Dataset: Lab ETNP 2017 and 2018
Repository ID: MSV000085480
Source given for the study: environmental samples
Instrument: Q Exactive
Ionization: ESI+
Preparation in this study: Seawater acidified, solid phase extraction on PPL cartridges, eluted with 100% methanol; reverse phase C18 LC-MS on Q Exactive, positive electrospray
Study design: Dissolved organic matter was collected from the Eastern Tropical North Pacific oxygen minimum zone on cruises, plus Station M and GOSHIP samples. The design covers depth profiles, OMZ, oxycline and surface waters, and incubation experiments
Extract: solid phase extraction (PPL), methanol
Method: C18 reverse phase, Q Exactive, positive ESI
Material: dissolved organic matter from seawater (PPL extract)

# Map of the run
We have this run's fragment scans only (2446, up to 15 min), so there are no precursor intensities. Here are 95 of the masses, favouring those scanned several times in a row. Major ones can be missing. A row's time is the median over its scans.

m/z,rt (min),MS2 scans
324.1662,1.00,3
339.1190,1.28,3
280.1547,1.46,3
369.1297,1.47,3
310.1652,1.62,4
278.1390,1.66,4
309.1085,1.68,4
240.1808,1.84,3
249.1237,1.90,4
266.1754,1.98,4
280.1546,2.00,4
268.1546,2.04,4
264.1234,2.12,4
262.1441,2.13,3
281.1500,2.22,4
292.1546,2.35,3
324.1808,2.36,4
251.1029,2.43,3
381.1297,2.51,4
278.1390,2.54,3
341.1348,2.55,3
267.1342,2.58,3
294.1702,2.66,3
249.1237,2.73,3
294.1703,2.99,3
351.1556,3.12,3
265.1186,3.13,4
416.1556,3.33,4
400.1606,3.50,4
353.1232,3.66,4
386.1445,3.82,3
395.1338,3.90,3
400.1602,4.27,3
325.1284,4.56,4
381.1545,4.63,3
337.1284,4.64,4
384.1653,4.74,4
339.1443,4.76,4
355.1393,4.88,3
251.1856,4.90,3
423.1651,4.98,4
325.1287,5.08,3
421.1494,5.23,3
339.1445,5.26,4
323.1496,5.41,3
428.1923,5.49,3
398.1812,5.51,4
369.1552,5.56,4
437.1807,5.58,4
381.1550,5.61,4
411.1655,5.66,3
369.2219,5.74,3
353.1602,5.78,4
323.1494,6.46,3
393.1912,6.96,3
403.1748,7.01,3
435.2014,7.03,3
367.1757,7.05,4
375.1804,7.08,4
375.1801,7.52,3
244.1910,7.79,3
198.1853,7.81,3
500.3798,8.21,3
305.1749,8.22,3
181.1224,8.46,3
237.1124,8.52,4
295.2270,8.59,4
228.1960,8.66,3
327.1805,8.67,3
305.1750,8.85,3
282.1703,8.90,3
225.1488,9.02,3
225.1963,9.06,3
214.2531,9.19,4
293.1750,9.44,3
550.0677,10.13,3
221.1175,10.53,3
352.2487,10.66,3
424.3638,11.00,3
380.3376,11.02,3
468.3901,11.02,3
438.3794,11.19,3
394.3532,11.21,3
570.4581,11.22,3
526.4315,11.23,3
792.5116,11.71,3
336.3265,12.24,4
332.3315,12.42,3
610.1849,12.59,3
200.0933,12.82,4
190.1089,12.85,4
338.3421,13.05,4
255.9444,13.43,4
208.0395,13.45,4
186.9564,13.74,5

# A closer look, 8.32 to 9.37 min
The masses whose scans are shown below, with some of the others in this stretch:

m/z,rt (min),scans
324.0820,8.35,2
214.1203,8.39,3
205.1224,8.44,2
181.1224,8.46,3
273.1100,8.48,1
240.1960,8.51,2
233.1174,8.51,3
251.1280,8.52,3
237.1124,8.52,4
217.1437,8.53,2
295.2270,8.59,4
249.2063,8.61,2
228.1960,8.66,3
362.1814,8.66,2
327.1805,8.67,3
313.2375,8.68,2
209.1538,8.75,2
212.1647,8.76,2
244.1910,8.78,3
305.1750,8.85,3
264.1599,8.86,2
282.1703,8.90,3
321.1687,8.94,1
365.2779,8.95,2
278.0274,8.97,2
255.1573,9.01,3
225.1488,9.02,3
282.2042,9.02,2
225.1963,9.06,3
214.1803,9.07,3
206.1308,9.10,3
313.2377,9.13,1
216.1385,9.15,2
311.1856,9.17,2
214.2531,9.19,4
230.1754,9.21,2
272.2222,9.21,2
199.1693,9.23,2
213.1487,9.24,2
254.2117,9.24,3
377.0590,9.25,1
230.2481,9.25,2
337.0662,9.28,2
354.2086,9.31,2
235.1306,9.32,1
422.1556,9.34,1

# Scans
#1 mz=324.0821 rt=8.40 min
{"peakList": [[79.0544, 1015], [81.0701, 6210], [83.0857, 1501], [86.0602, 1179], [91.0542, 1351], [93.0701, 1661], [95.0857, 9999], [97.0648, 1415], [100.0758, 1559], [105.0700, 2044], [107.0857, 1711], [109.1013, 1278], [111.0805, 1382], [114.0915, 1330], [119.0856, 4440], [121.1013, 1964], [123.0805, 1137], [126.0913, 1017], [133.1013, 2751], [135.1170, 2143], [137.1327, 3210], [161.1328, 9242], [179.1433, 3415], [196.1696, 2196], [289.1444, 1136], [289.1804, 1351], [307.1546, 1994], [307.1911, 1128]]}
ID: Ranked ion formulas (unconfirmed): C16H19ClNO2S+, score 0.85. The first would be C16H18ClNO2S as [M+H]+. If C16H19ClNO2S+: fragment formulas: 161.1328 C12H17+, 137.1327 C10H17+, 135.1170 C10H15+, 133.1013 C10H13+, 126.0913 C7H12NO+, 123.0805 C8H11O+, 121.1013 C9H13+, 119.0856 C9H11+, 114.0915 C6H12NO+, 111.0805 C7H11O+, 109.1013 C8H13+, 107.0857 C8H11+, 105.0700 C8H9+, 100.0758 C5H10NO+, 97.0648 C6H9O+, 95.0857 C7H11+, 93.0701 C7H9+, 91.0542 C7H7+, 86.0602 C4H8NO+, 83.0857 C6H11+, 81.0701 C6H9+, 79.0544 C6H7+.

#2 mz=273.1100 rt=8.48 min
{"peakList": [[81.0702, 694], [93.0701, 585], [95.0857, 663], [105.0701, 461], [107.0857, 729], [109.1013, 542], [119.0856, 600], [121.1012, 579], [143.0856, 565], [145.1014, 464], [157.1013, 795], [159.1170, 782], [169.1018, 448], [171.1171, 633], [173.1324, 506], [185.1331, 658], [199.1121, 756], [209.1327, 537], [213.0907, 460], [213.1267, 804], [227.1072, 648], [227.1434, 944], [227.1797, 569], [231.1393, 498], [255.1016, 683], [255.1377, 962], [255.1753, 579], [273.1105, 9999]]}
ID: Ion C14H18NaO4+, likely [M+Na]+ of C14H18O4; structure open.
Peaks: 273.1105: C14H18NaO4+ (precursor) | 213.0907: C14H13O2+ | 199.1121: C14H15O+ | 171.1171: C13H15+ | 169.1018: C13H13+ | 159.1170: C12H15+ | 157.1013: C12H13+ | 145.1014: C11H13+ | 143.0856: C11H11+ | 121.1012: C9H13+ | 119.0856: C9H11+ | 109.1013: C8H13+ | 107.0857: C8H11+ | 105.0701: C8H9+ | 95.0857: C7H11+ | 93.0701: C7H9+ | 81.0702: C6H9+

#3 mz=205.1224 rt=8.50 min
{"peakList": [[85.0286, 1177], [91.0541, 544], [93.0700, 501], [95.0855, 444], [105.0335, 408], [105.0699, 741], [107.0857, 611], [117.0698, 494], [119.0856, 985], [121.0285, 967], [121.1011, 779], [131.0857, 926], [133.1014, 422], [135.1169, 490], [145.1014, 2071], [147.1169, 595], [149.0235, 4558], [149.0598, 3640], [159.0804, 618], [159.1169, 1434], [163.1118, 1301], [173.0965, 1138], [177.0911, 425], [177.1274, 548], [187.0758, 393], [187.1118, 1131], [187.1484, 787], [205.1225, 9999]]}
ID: Ion formula C13H17O2+; adduct and structure open. May be an in-source fragment.
Peaks: 205.1225: C13H17O2+ (precursor) | 187.1118: C13H15O+ loss of H2O | 177.1274: C12H17O+ loss of CO | 177.0911: C11H13O2+ loss of C2H4 | 173.0965: C12H13O+ loss of CH4O | 163.1118: C11H15O+ loss of C2H2O | 159.1169: C12H15+ loss of CH2O2 | 159.0804: C11H11O+ loss of C2H6O | 149.0598: C9H9O2+ loss of C4H8 | 147.1169: C11H15+ loss of C2H2O2 | 145.1014: C11H13+ loss of C2H4O2 | 135.1169: C10H15+ loss of C3H2O2 | 133.1014: C10H13+ loss of C3H4O2 | 131.0857: C10H11+ loss of C3H6O2 | 121.1011: C9H13+ loss of C4H4O2 | 121.0285: C7H5O2+ loss of C6H12 | 119.0856: C9H11+ loss of C4H6O2 | 117.0698: C9H9+ loss of C4H8O2 | 107.0857: C8H11+ loss of C5H6O2 | 105.0699: C8H9+ | 105.0335: C7H5O+ | 95.0855: C7H11+ | 93.0700: C7H9+ | 91.0541: C7H7+ | 85.0286: C4H5O2+

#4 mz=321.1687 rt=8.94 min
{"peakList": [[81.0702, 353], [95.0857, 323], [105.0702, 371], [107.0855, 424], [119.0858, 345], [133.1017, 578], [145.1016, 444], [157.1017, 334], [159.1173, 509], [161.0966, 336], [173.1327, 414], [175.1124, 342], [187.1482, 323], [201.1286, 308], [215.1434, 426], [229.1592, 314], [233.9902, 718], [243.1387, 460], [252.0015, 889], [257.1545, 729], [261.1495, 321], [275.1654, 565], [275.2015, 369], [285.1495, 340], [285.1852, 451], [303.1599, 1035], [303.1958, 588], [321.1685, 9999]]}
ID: Ion formula C18H25O5+; adduct and structure open.
Peaks: 321.1685: C18H25O5+ (precursor) | 303.1599: C18H23O4+ loss of H2O | 285.1495: C18H21O3+ loss of 2 H2O | 275.1654: C17H23O3+ loss of CH2O2 | 261.1495: C16H21O3+ loss of C2H4O2 | 257.1545: C17H21O2+ loss of CH2O2 + H2O | 243.1387: C16H19O2+ loss of C2H6O3 | 229.1592: C16H21O+ loss of C2H4O4 | 215.1434: C15H19O+ | 201.1286: C14H17O+ | 187.1482: C14H19+ | 175.1124: C12H15O+ | 173.1327: C13H17+ | 161.0966: C11H13O+ | 159.1173: C12H15+ | 157.1017: C12H13+ | 145.1016: C11H13+ | 133.1017: C10H13+ | 119.0858: C9H11+ | 107.0855: C8H11+ | 105.0702: C8H9+ | 95.0857: C7H11+ | 81.0702: C6H9+

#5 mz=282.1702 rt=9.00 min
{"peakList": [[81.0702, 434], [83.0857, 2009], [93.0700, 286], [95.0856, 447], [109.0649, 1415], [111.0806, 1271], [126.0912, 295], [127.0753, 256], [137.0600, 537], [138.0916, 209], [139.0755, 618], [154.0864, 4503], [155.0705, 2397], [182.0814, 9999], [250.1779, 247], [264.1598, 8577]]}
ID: Ion C15H24NO4+, likely [M+H]+ of C15H23NO4; structure open.
Peaks: 264.1598: C15H22NO3+ loss of H2O | 182.0814: C9H12NO3+ | 155.0705: C8H11O3+ | 154.0864: C8H12NO2+ | 139.0755: C8H11O2+ | 137.0600: C8H9O2+ | 111.0806: C7H11O+ | 109.0649: C7H9O+ | 95.0856: C7H11+ | 83.0857: C6H11+ | 81.0702: C6H9+

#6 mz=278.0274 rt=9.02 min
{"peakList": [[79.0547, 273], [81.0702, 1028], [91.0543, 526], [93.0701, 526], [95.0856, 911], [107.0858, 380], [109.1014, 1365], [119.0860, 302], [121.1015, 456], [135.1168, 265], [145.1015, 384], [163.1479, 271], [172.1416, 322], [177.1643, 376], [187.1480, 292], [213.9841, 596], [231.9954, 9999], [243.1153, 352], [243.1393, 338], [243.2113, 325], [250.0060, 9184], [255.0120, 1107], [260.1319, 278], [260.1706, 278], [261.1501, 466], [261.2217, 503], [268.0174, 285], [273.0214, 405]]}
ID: Reads as metal adduct ion.

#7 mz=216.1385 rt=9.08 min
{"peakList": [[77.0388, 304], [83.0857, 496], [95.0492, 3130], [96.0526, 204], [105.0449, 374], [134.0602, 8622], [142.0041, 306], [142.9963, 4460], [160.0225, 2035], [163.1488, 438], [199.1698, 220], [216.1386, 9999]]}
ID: Ion C14H18NO+, likely [M+H]+ of C14H17NO; structure open.
Peaks: 216.1386: C14H18NO+ (precursor) | 134.0602: C8H8NO+ loss of C6H10 | 95.0492: C6H7O+ | 83.0857: C6H11+
Structure candidates for C14H17NO [M+H]+, most likely first: 2-cyclohexyl-3H-isoindol-1-one, O=C1c2ccccc2CN1C1CCCCC1: 0.41 | not listed: 0.59

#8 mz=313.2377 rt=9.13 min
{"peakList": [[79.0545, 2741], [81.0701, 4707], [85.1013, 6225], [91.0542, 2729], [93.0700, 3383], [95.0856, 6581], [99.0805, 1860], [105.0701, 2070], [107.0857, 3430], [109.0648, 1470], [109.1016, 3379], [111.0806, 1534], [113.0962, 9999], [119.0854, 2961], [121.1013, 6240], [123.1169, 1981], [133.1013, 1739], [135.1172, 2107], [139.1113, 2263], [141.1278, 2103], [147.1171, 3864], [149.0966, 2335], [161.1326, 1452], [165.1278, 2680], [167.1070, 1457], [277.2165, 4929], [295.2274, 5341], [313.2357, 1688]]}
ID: Ion formula C18H33O4+; adduct and structure open.
Peaks: 313.2357: C18H33O4+ (precursor) | 295.2274: C18H31O3+ loss of H2O | 277.2165: C18H29O2+ loss of 2 H2O | 167.1070: C10H15O2+ | 165.1278: C11H17O+ | 161.1326: C12H17+ | 149.0966: C10H13O+ | 147.1171: C11H15+ | 141.1278: C9H17O+ | 139.1113: C9H15O+ | 135.1172: C10H15+ | 133.1013: C10H13+ | 123.1169: C9H15+ | 121.1013: C9H13+ | 119.0854: C9H11+ | 113.0962: C7H13O+ | 111.0806: C7H11O+ | 109.1016: C8H13+ | 109.0648: C7H9O+ | 107.0857: C8H11+ | 105.0701: C8H9+ | 99.0805: C6H11O+ | 95.0856: C7H11+ | 93.0700: C7H9+ | 91.0542: C7H7+ | 85.1013: C6H13+ | 81.0701: C6H9+ | 79.0545: C6H7+
Structure candidates for C18H32O4 [M+H]+, most likely first: 10,12-dioxooctadecanoic acid, CCCCCCC(=O)CC(=O)CCCCCCCCC(=O)O: 0.13 | not listed: 0.87

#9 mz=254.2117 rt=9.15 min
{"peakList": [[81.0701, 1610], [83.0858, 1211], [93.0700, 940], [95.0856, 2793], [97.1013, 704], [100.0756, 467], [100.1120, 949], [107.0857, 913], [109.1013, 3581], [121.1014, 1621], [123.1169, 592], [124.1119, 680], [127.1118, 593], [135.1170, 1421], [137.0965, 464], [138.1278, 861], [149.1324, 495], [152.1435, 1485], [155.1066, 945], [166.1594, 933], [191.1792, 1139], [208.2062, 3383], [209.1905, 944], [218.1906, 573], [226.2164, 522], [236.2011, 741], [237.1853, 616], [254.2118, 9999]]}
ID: Ion formula C15H28NO2+; adduct and structure open.
Peaks: 254.2118: C15H28NO2+ (precursor) | 237.1853: C15H25O2+ loss of NH3 | 236.2011: C15H26NO+ loss of H2O | 226.2164: C14H28NO+ loss of CO | 218.1906: C15H24N+ loss of 2 H2O | 209.1905: C14H25O+ loss of CH3NO | 208.2062: C14H26N+ loss of CH2O2 | 191.1792: C14H23+ loss of CH5NO2 | 166.1594: C11H20N+ loss of C4H8O2 | 155.1066: C9H15O2+ loss of C6H13N | 152.1435: C10H18N+ | 149.1324: C11H17+ | 138.1278: C9H16N+ | 137.0965: C9H13O+ | 135.1170: C10H15+ | 127.1118: C8H15O+ | 124.1119: C8H14N+ | 123.1169: C9H15+ | 121.1014: C9H13+ | 109.1013: C8H13+ | 107.0857: C8H11+ | 100.1120: C6H14N+ | 100.0756: C5H10NO+ | 97.1013: C7H13+ | 95.0856: C7H11+ | 93.0700: C7H9+ | 83.0858: C6H11+ | 81.0701: C6H9+

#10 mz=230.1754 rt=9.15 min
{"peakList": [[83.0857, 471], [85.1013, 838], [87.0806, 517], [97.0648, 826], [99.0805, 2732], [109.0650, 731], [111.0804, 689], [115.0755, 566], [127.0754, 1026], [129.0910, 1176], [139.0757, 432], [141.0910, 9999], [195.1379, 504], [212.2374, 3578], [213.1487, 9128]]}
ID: Ion C12H24NO3+, likely [M+NH4]+ of C12H20O3; structure open.
Peaks: 213.1487: C12H21O3+ loss of NH3 | 195.1379: C12H19O2+ loss of H2O + NH3 | 141.0910: C8H13O2+ loss of C4H11NO | 129.0910: C7H13O2+ | 127.0754: C7H11O2+ | 115.0755: C6H11O2+ | 111.0804: C7H11O+ | 109.0650: C7H9O+ | 99.0805: C6H11O+ | 97.0648: C6H9O+ | 87.0806: C5H11O+ | 85.1013: C6H13+ | 83.0857: C6H11+

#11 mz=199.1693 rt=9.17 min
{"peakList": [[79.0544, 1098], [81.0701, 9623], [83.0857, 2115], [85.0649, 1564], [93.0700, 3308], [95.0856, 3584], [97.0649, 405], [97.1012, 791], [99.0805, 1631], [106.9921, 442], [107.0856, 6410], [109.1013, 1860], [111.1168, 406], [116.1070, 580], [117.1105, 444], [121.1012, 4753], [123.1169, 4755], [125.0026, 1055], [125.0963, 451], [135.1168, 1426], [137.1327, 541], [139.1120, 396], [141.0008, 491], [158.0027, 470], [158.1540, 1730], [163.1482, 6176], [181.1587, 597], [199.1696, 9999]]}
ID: Ion formula C12H23O2+; adduct and structure open.
Peaks: 199.1696: C12H23O2+ (precursor) | 181.1587: C12H21O+ loss of H2O | 163.1482: C12H19+ loss of 2 H2O | 139.1120: C9H15O+ loss of C3H8O | 137.1327: C10H17+ loss of C2H6O2 | 135.1168: C10H15+ | 125.0963: C8H13O+ loss of C4H10O | 123.1169: C9H15+ loss of C3H8O2 | 121.1012: C9H13+ | 111.1168: C8H15+ loss of C4H8O2 | 109.1013: C8H13+ loss of C4H10O2 | 107.0856: C8H11+ | 99.0805: C6H11O+ | 97.1012: C7H13+ | 97.0649: C6H9O+ | 95.0856: C7H11+ | 93.0700: C7H9+ | 85.0649: C5H9O+ | 83.0857: C6H11+ | 81.0701: C6H9+ | 79.0544: C6H7+

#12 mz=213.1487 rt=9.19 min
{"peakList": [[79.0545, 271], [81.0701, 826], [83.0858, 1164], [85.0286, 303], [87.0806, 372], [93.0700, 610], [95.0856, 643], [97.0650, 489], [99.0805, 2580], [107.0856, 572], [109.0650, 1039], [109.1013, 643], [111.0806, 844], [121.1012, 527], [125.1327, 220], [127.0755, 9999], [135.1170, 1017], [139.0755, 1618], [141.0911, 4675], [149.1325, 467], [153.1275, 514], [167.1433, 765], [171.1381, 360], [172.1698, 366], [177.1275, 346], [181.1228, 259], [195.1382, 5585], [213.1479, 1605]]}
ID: Appears at about the same time as scan 10, and the two masses fit one molecule, C12H20O3, as [M+NH4]+ there and [M+H]+ here. That would make the ion C12H21O3+.
Peaks: 213.1479: C12H21O3+ (precursor) | 195.1382: C12H19O2+ loss of H2O | 167.1433: C11H19O+ loss of CH2O2 | 153.1275: C10H17O+ loss of C2H4O2 | 149.1325: C11H17+ loss of CH2O2 + H2O | 141.0911: C8H13O2+ loss of C4H8O | 139.0755: C8H11O2+ loss of C4H10O | 135.1170: C10H15+ loss of C2H6O3 | 127.0755: C7H11O2+ loss of C5H10O | 121.1012: C9H13+ loss of C3H8O3 | 111.0806: C7H11O+ | 109.1013: C8H13+ | 109.0650: C7H9O+ | 107.0856: C8H11+ | 99.0805: C6H11O+ | 97.0650: C6H9O+ | 95.0856: C7H11+ | 93.0700: C7H9+ | 83.0858: C6H11+ | 81.0701: C6H9+

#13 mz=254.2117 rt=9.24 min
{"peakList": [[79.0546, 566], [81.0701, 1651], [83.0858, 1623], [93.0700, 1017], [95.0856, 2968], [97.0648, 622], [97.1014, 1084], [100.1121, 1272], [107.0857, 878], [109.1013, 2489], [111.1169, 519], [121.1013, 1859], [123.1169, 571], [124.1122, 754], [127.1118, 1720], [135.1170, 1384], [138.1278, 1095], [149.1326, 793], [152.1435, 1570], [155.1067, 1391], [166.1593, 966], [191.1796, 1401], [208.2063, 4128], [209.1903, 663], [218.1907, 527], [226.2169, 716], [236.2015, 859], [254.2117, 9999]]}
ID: Ion formula C15H28NO2+; adduct and structure open.
Peaks: 254.2117: C15H28NO2+ (precursor) | 236.2015: C15H26NO+ loss of H2O | 226.2169: C14H28NO+ loss of CO | 218.1907: C15H24N+ loss of 2 H2O | 209.1903: C14H25O+ loss of CH3NO | 208.2063: C14H26N+ loss of CH2O2 | 191.1796: C14H23+ loss of CH5NO2 | 166.1593: C11H20N+ loss of C4H8O2 | 155.1067: C9H15O2+ loss of C6H13N | 152.1435: C10H18N+ | 149.1326: C11H17+ | 138.1278: C9H16N+ | 135.1170: C10H15+ | 127.1118: C8H15O+ | 124.1122: C8H14N+ | 123.1169: C9H15+ | 121.1013: C9H13+ | 111.1169: C8H15+ | 109.1013: C8H13+ | 107.0857: C8H11+ | 100.1121: C6H14N+ | 97.1014: C7H13+ | 97.0648: C6H9O+ | 95.0856: C7H11+ | 93.0700: C7H9+ | 83.0858: C6H11+ | 81.0701: C6H9+ | 79.0546: C6H7+

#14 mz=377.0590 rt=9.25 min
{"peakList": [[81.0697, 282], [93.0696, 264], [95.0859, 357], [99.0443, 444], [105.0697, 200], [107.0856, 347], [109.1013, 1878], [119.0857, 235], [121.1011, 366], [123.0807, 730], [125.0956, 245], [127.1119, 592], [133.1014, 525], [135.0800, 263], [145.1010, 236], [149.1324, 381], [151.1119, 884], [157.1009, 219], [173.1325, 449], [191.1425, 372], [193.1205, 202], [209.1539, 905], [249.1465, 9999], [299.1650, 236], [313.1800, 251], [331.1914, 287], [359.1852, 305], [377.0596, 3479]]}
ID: Small ions: 151.1119 C10H15O+, 133.1014 C10H13+, 127.1119 C8H15O+, 123.0807 C8H11O+, 109.1013 C8H13+.

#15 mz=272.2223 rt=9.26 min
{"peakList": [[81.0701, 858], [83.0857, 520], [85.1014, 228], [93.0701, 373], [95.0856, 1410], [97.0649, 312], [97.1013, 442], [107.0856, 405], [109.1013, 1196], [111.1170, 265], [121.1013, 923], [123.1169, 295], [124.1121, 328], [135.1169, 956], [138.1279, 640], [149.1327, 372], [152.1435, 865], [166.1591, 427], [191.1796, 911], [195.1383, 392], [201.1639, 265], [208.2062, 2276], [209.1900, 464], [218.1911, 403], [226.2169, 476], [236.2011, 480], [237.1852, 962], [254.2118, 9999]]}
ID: Ion C15H30NO3+, likely [M+H]+ of C15H29NO3; structure open.
Peaks: 254.2118: C15H28NO2+ loss of H2O | 237.1852: C15H25O2+ loss of H2O + NH3 | 236.2011: C15H26NO+ loss of 2 H2O | 226.2169: C14H28NO+ loss of CH2O2 | 218.1911: C15H24N+ loss of 3 H2O | 209.1900: C14H25O+ loss of CH5NO2 | 208.2062: C14H26N+ loss of CH2O2 + H2O | 191.1796: C14H23+ | 166.1591: C11H20N+ | 152.1435: C10H18N+ | 138.1279: C9H16N+ | 135.1169: C10H15+ | 121.1013: C9H13+ | 109.1013: C8H13+ | 107.0856: C8H11+ | 97.1013: C7H13+ | 95.0856: C7H11+ | 83.0857: C6H11+ | 81.0701: C6H9+
Structure candidates for C15H29NO3 [M+H]+, most likely first: 15-amino-15-oxopentadecanoic acid, NC(=O)CCCCCCCCCCCCCC(=O)O (in silico): 0.16 | not listed: 0.84

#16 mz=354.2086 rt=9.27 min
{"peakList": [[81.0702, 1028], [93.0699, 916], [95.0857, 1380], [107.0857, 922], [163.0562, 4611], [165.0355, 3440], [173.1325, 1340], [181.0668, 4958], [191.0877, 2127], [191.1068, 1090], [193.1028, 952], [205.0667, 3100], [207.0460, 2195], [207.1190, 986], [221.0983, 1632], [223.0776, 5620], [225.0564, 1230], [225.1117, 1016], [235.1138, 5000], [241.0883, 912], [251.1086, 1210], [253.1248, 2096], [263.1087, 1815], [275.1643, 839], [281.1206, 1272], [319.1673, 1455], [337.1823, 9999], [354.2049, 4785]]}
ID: Neutral losses: NH3 to 337.1823. Small ions: 173.1325 C13H17+, 107.0857 C8H11+, 95.0857 C7H11+, 93.0699 C7H9+, 81.0702 C6H9+.

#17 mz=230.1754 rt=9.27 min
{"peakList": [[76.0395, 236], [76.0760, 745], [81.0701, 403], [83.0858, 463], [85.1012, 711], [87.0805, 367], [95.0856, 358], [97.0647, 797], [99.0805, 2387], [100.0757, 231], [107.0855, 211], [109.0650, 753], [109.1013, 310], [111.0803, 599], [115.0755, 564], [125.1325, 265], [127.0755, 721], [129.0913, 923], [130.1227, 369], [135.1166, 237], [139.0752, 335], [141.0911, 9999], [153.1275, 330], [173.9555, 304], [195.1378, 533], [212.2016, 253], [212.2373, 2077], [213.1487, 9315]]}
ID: Ion C12H24NO3+, likely [M+NH4]+ of C12H20O3; structure open.
Peaks: 213.1487: C12H21O3+ loss of NH3 | 195.1378: C12H19O2+ loss of H2O + NH3 | 141.0911: C8H13O2+ loss of C4H11NO | 129.0913: C7H13O2+ | 127.0755: C7H11O2+ | 115.0755: C6H11O2+ | 111.0803: C7H11O+ | 109.0650: C7H9O+ | 99.0805: C6H11O+ | 97.0647: C6H9O+ | 85.1012: C6H13+ | 83.0858: C6H11+ | 81.0701: C6H9+

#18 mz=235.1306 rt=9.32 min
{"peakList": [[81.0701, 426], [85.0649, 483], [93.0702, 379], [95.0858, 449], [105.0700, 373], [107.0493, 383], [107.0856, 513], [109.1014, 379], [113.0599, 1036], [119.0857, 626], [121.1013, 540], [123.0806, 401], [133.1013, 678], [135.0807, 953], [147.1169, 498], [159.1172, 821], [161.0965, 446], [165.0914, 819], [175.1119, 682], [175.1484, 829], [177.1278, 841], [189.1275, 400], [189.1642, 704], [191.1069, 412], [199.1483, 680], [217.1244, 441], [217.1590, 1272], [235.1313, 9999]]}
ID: Ion C12H20NaO3+, likely [M+Na]+ of C12H20O3; structure open. Another ion of the same compound would help confirm this.
Peaks: 235.1313: C12H20NaO3+ (precursor) | 177.1278: C12H17O+ | 175.1119: C12H15O+ | 165.0914: C10H13O2+ | 161.0965: C11H13O+ | 159.1172: C12H15+ | 147.1169: C11H15+ | 135.0807: C9H11O+ | 133.1013: C10H13+ | 123.0806: C8H11O+ | 121.1013: C9H13+ | 119.0857: C9H11+ | 113.0599: C6H9O2+ | 109.1014: C8H13+ | 107.0856: C8H11+ | 107.0493: C7H7O+ | 105.0700: C8H9+ | 95.0858: C7H11+ | 93.0702: C7H9+ | 85.0649: C5H9O+ | 81.0701: C6H9+

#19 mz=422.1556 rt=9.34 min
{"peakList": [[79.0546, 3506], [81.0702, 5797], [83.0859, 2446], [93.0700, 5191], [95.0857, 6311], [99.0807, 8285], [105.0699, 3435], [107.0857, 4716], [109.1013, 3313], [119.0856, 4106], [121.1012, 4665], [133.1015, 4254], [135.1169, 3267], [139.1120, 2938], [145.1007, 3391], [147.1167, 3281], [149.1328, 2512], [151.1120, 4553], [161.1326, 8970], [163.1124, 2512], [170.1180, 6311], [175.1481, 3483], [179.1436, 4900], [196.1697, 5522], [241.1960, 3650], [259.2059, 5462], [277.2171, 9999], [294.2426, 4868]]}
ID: Small ions: 170.1180 C9H16NO2+, 163.1124 C11H15O+, 161.1326 C12H17+, 151.1120 C10H15O+, 149.1328 C11H17+, 147.1167 C11H15+, 139.1120 C9H15O+, 135.1169 C10H15+, 133.1015 C10H13+, 121.1012 C9H13+, 119.0856 C9H11+, 109.1013 C8H13+, 107.0857 C8H11+, 105.0699 C8H9+, 99.0807 C6H11O+, 95.0857 C7H11+, 93.0700 C7H9+, 83.0859 C6H11+, 81.0702 C6H9+, 79.0546 C6H7+.

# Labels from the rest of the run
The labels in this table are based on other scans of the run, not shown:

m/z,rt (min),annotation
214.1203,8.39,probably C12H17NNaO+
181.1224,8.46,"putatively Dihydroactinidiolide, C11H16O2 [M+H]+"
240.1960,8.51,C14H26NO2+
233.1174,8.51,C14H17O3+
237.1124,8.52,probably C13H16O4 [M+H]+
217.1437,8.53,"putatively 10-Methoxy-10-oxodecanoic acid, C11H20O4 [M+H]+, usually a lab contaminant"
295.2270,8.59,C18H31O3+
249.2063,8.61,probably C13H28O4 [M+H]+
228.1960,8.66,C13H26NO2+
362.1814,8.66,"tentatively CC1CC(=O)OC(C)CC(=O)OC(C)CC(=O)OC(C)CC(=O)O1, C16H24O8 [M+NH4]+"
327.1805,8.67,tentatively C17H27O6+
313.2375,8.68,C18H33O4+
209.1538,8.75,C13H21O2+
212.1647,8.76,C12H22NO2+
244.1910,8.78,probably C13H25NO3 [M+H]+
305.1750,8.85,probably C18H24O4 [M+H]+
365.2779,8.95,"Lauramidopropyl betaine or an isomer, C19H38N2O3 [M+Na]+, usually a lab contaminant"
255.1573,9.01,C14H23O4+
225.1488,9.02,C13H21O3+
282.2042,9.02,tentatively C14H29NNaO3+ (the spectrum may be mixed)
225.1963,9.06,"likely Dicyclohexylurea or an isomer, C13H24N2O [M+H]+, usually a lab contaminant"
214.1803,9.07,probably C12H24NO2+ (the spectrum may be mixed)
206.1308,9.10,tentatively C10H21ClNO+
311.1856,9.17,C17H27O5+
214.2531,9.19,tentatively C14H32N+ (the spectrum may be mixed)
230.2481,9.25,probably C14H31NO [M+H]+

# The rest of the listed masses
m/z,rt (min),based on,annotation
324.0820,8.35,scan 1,no label
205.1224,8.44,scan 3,C13H17O2+
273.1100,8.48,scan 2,probably C14H18O4 [M+Na]+
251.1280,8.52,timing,probably [M+H]+ of the molecule that gives 273.1100 (C14H18O4)
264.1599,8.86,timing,probably [M+H-H2O]+ of the molecule that gives 282.1703 (C15H23NO4)
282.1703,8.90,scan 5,probably C15H23NO4 [M+H]+
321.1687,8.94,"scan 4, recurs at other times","C18H25O5+ (perhaps background, or a peak's tail)"
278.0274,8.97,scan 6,probably a metal adduct ion
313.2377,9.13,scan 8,C18H33O4+
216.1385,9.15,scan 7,probably C14H17NO [M+H]+
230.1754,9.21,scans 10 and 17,probably C12H20O3 [M+NH4]+
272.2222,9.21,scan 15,probably C15H29NO3 [M+H]+
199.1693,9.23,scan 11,C12H23O2+
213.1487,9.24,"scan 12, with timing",probably [M+H]+ of the molecule that gives 230.1754 (C12H20O3)
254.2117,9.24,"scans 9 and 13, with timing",probably [M+H-H2O]+ of the molecule that gives 272.2222 (C15H29NO3)
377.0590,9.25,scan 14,no label
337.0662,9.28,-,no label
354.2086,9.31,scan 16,no label
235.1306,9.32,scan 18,probably C12H20O3 [M+Na]+
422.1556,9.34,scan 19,no label

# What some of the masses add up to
- At 8.48 min, 2 masses probably come from one molecule, C14H18O4: 273.1100 [M+Na]+ and 251.1280 [M+H]+.
- At 8.90 min, 2 masses probably come from one molecule, C15H23NO4: 282.1703 [M+H]+ and 264.1599 [M+H-H2O]+.
- At 9.21 min, 2 masses probably come from one molecule, C12H20O3: 230.1754 [M+NH4]+ and 213.1487 [M+H]+.
- At 9.21 min, 2 masses probably come from one molecule, C15H29NO3: 272.2222 [M+H]+ and 254.2117 [M+H-H2O]+.